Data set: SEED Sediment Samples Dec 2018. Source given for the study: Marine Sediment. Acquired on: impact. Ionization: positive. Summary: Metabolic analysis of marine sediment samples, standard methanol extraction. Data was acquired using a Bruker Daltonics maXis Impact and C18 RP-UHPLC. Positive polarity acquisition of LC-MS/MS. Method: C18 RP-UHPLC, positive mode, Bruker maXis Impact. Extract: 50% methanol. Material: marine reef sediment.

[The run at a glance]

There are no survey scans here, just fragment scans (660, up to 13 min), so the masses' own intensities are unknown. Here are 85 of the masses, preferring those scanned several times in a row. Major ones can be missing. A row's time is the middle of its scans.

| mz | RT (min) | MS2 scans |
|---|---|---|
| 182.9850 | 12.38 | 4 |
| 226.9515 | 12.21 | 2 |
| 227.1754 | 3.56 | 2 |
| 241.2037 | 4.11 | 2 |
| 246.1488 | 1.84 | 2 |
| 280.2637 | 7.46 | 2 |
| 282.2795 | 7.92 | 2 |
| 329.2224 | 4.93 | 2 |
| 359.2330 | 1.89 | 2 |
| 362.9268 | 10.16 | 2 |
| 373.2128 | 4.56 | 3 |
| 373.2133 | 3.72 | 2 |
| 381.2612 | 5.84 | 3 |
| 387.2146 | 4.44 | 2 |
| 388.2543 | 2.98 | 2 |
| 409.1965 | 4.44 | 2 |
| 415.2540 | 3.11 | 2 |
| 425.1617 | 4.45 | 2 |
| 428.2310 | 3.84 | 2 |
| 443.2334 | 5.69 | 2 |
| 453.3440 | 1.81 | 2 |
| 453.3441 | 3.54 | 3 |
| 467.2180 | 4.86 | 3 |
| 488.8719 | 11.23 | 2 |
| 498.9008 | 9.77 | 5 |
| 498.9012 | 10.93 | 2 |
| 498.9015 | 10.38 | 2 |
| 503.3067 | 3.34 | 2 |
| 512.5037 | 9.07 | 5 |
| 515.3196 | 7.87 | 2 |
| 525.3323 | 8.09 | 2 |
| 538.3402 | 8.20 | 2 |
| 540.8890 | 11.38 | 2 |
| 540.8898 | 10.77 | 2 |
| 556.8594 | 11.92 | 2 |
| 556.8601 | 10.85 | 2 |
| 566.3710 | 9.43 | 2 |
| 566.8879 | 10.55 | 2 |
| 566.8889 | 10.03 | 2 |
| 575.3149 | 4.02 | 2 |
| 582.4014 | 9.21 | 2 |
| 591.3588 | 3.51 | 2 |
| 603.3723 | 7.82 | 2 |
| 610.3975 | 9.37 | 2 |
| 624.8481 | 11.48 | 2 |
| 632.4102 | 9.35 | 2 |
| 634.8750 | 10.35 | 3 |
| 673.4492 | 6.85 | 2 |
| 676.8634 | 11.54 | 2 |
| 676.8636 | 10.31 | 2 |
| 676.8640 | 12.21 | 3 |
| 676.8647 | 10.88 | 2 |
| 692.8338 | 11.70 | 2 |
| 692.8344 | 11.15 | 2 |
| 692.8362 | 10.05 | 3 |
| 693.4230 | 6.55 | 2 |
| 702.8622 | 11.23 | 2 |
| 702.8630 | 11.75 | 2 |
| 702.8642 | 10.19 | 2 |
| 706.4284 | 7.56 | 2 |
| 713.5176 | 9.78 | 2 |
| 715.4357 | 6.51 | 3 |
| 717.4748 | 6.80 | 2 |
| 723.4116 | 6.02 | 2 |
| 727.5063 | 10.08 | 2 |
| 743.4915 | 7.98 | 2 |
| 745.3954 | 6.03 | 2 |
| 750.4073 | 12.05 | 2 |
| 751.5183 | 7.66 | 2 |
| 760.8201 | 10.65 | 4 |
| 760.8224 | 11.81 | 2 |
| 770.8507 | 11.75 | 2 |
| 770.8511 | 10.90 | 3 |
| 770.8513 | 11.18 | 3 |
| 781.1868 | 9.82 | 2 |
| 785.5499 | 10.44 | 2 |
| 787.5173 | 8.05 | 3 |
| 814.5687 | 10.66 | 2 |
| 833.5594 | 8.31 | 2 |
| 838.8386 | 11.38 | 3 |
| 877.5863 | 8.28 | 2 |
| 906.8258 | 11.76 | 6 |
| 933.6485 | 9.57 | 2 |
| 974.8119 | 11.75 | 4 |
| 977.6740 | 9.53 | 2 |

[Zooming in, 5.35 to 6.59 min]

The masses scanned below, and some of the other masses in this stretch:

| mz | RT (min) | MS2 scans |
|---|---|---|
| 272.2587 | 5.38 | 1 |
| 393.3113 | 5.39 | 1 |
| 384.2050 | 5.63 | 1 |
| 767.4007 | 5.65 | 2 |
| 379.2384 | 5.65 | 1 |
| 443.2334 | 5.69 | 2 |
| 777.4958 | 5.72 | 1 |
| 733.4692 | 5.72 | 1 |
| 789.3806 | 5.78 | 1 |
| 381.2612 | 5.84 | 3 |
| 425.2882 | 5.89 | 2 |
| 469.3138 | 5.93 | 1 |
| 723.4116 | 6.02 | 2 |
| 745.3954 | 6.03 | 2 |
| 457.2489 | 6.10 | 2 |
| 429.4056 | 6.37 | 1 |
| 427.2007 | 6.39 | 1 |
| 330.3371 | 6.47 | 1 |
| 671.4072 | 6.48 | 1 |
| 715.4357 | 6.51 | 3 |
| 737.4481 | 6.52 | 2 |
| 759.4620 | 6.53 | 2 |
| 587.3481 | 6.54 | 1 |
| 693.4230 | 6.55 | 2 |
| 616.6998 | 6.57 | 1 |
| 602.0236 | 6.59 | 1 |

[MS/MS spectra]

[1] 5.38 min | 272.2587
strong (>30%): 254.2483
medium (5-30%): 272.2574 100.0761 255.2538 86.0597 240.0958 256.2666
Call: Ion formula probably C16H34NO2+. A better scan would help confirm this. Estimated probability 0.88.
Assigned peaks:
86.0597 C4H8NO+ (loss of C12H26O)
100.0761 C5H10NO+ (loss of C11H24O)
254.2483 C16H32NO+ (loss of H2O)
272.2574 C16H34NO2+ (precursor)

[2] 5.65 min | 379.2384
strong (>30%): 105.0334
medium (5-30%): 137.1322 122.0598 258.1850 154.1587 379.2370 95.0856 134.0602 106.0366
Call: [M+H]+ of C24H30N2O2; best candidate, uncertain: N-[(5-benzamido-1,3,3-trimethylcyclohexyl)methyl]benzamide, CC1(C)CC(NC(=O)c2ccccc2)CC(C)(CNC(=O)c2ccccc2)C1. Estimated probability 0.65. Class: Benzene and substituted derivatives.
Assigned peaks:
95.0856 C7H11+
105.0334 C7H5O+
122.0598 C7H8NO+
134.0602 C8H8NO+
137.1322 C10H17+
154.1587 C10H20N+
258.1850 C17H24NO+ (loss of C7H7NO)
379.2370 C24H31N2O2+ (precursor)
Ranked candidates for C24H30N2O2 [M+H]+:
N-[(5-benzamido-1,3,3-trimethylcyclohexyl)methyl]benzamide, CC1(C)CC(NC(=O)c2ccccc2)CC(C)(CNC(=O)c2ccccc2)C1 0.65
N-[4-(2-benzamidopropan-2-yl)-1-methylcyclohexyl]benzamide, CC1(NC(=O)c2ccccc2)CCC(C(C)(C)NC(=O)c2ccccc2)CC1 0.04
something else 0.31

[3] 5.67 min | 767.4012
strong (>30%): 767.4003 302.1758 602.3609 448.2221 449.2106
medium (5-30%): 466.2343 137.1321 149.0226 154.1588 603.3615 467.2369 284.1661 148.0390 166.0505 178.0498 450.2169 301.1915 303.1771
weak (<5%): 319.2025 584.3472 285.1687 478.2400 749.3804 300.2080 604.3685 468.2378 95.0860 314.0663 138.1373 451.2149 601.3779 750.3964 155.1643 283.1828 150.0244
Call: Likely formula C44H54N4O8 ([M+H]+, ion C44H55N4O8+). Estimated probability 0.81.
Assigned peaks:
95.0860 C7H11+
137.1321 C10H17+
148.0390 C8H6NO2+
149.0226 C8H5O3+
154.1588 C10H20N+
166.0505 C8H8NO3+
178.0498 C9H8NO3+
301.1915 C18H25N2O2+
302.1758 C18H24NO3+
314.0663 C16H12NO6+
448.2221 C26H30N3O4+
449.2106 C31H29O3+
584.3472 C36H46N3O4+ (loss of C8H9NO4)
601.3779 C41H49N2O2+ (loss of C3H6N2O6)
602.3609 C41H48NO3+ (loss of C3H7N3O5)
604.3685 C43H46N3+
767.4003 C44H55N4O8+ (precursor)

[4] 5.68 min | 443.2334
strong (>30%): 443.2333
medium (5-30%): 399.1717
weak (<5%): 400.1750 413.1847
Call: Ion formula C28H31N2O3+; adduct and structure open.

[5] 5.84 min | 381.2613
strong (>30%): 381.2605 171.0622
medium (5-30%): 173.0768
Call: Ion formula probably C20H38NaO5+. Estimated probability 0.65.
Assigned peaks:
171.0622 C6H12NaO4+
381.2605 C20H38NaO5+ (precursor)

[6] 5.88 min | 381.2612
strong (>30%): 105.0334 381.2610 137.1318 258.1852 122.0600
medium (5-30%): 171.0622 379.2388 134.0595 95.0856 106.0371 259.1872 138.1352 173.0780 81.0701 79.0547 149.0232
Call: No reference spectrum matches. No formula scored well. Small ions: 137.1318 C10H17+, 122.0600 C7H8NO+, 95.0856 C7H11+, 81.0701 C6H9+, 79.0547 C6H7+.

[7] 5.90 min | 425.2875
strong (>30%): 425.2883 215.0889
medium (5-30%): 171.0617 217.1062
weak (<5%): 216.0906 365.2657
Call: Likely formula C22H42O6 ([M+Na]+, ion C22H42NaO6+). Estimated probability 0.76.
Assigned peaks:
171.0617 C6H12NaO4+
215.0889 C8H16NaO5+
217.1062 C10H17O5+
365.2657 C20H38NaO4+ (loss of C2H4O2)
425.2883 C22H42NaO6+ (precursor)

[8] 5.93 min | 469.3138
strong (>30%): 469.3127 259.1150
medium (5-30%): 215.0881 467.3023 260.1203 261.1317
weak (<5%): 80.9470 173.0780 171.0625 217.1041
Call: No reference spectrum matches. Ranked ion formulas (unconfirmed): C24H46NaO7+, score 0.20.

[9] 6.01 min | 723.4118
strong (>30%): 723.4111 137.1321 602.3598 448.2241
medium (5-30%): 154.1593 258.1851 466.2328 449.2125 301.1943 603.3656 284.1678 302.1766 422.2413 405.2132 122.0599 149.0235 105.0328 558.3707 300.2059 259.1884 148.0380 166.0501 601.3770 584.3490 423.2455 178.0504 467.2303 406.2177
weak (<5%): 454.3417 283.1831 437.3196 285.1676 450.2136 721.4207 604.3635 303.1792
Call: Likely formula C43H54N4O6 ([M+H]+, ion C43H55N4O6+). Estimated probability 0.80.
Assigned peaks:
105.0328 C7H5O+
122.0599 C7H8NO+
137.1321 C10H17+
148.0380 C6H4N4O+•
149.0235 C8H5O3+
154.1593 C10H20N+
166.0501 C8H8NO3+
178.0504 C9H8NO3+
258.1851 C17H24NO+
285.1676 C13H23N3O4+•
300.2059 C18H26N3O+
301.1943 C23H25+
302.1766 C21H22N2+•
405.2132 C20H29N4O5+
422.2413 C22H34N2O6+•
437.3196 C33H41+
454.3417 C28H44N3O2+
466.2328 C26H32N3O5+
467.2303 C27H33NO6+•
601.3770 C41H49N2O2+ (loss of C2H6N2O4)
723.4111 C43H55N4O6+ (precursor)

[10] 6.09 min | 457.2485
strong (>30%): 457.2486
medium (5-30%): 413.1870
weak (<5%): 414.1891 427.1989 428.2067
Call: Ion formula C29H33N2O3+; adduct and structure open. A better scan would help confirm this. Estimated probability 0.95.
Assigned peaks:
413.1870 C26H25N2O3+ (loss of C3H8)
457.2486 C29H33N2O3+ (precursor)

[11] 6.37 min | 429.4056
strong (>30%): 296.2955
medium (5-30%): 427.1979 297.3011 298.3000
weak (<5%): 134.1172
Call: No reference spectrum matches. Ranked ion formulas (unconfirmed): C25H53N2O3+, score 0.38.

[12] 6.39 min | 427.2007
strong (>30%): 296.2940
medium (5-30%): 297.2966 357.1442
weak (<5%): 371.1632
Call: Ion formula probably C25H28N2NaO3+. This ion alone may not settle the call. Much of the strong signal is not assigned to this ion.

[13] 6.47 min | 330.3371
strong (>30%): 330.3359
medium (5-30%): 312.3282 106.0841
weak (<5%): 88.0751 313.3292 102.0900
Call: Ion formula C20H44NO2+; adduct and structure open. A better scan would help confirm this.

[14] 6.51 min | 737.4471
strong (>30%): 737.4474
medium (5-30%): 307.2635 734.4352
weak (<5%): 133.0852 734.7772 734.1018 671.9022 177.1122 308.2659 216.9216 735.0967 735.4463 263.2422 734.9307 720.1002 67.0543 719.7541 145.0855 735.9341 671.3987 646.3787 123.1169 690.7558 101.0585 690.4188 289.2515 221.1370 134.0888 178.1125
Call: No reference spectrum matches. No formula scored well. Small ions: 145.0855 C7H13O3+, 123.1169 C9H15+, 67.0543 C5H7+.

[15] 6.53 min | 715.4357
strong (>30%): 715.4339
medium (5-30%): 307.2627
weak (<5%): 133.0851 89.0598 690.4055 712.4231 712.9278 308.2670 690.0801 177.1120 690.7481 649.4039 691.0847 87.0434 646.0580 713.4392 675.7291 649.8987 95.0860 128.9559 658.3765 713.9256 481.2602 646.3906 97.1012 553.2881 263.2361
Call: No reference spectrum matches. No formula scored well. Small ions: 97.1012 C7H13+, 95.0860 C7H11+, 89.0598 C4H9O2+, 87.0434 C4H7O2+. Possible markers: 89.0598 (polyethylene glycol unit).

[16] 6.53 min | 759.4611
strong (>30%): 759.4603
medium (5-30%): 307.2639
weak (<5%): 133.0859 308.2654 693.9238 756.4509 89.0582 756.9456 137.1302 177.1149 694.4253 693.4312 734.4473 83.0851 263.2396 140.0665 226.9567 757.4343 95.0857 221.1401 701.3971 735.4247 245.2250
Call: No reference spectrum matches. No formula scored well. Small ions: 133.0859 C6H13O3+, 95.0857 C7H11+, 83.0851 C6H11+. Possible markers: 133.0859 (polyethylene glycol unit).

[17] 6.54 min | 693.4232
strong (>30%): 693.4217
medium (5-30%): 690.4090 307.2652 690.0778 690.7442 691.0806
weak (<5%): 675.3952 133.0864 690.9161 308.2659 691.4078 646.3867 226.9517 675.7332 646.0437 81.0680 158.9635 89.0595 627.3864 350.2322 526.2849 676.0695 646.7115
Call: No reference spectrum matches. No formula scored well. Small ions: 133.0864 C6H13O3+, 89.0595 C4H9O2+. Possible markers: 133.0864 (polyethylene glycol unit).

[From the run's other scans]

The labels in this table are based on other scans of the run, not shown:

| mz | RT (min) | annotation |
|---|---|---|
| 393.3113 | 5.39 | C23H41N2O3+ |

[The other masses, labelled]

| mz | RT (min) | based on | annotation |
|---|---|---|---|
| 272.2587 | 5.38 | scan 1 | tentatively C16H34NO2+ |
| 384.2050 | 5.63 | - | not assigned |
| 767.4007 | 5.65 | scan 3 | probably C44H54N4O8 [M+H]+ |
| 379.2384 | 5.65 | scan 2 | tentatively N-[(5-benzamido-1,3,3-trimethylcyclohexyl)methyl]benzamide, C24H30N2O2 [M+H]+, usually a lab contaminant |
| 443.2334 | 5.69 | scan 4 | probably C28H31N2O3+ |
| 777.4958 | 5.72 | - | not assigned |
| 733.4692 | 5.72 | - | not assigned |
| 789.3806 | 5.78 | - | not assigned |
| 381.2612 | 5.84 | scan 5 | tentatively C20H38NaO5+ |
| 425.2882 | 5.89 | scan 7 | probably C22H42O6 [M+Na]+ |
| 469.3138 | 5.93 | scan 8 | not assigned |
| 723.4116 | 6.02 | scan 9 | probably C43H54N4O6 [M+H]+ |
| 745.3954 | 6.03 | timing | probably [M+Na]+ of the molecule that gives 723.4116 (C43H54N4O6) |
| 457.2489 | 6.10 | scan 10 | probably C29H33N2O3+ |
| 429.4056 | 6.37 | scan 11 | not assigned |
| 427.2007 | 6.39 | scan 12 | tentatively C25H28N2NaO3+ (the spectrum may be mixed) |
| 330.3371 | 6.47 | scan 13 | probably C20H44NO2+ |
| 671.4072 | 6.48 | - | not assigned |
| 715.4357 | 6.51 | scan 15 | not assigned |
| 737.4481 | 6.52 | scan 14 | not assigned |
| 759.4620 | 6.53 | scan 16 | not assigned |
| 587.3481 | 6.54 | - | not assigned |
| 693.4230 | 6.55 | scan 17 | not assigned |
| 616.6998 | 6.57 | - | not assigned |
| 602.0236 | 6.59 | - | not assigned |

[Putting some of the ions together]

- At 6.02 min, 2 masses probably come from one molecule, C43H54N4O6: 723.4116 [M+H]+ and 745.3954 [M+Na]+.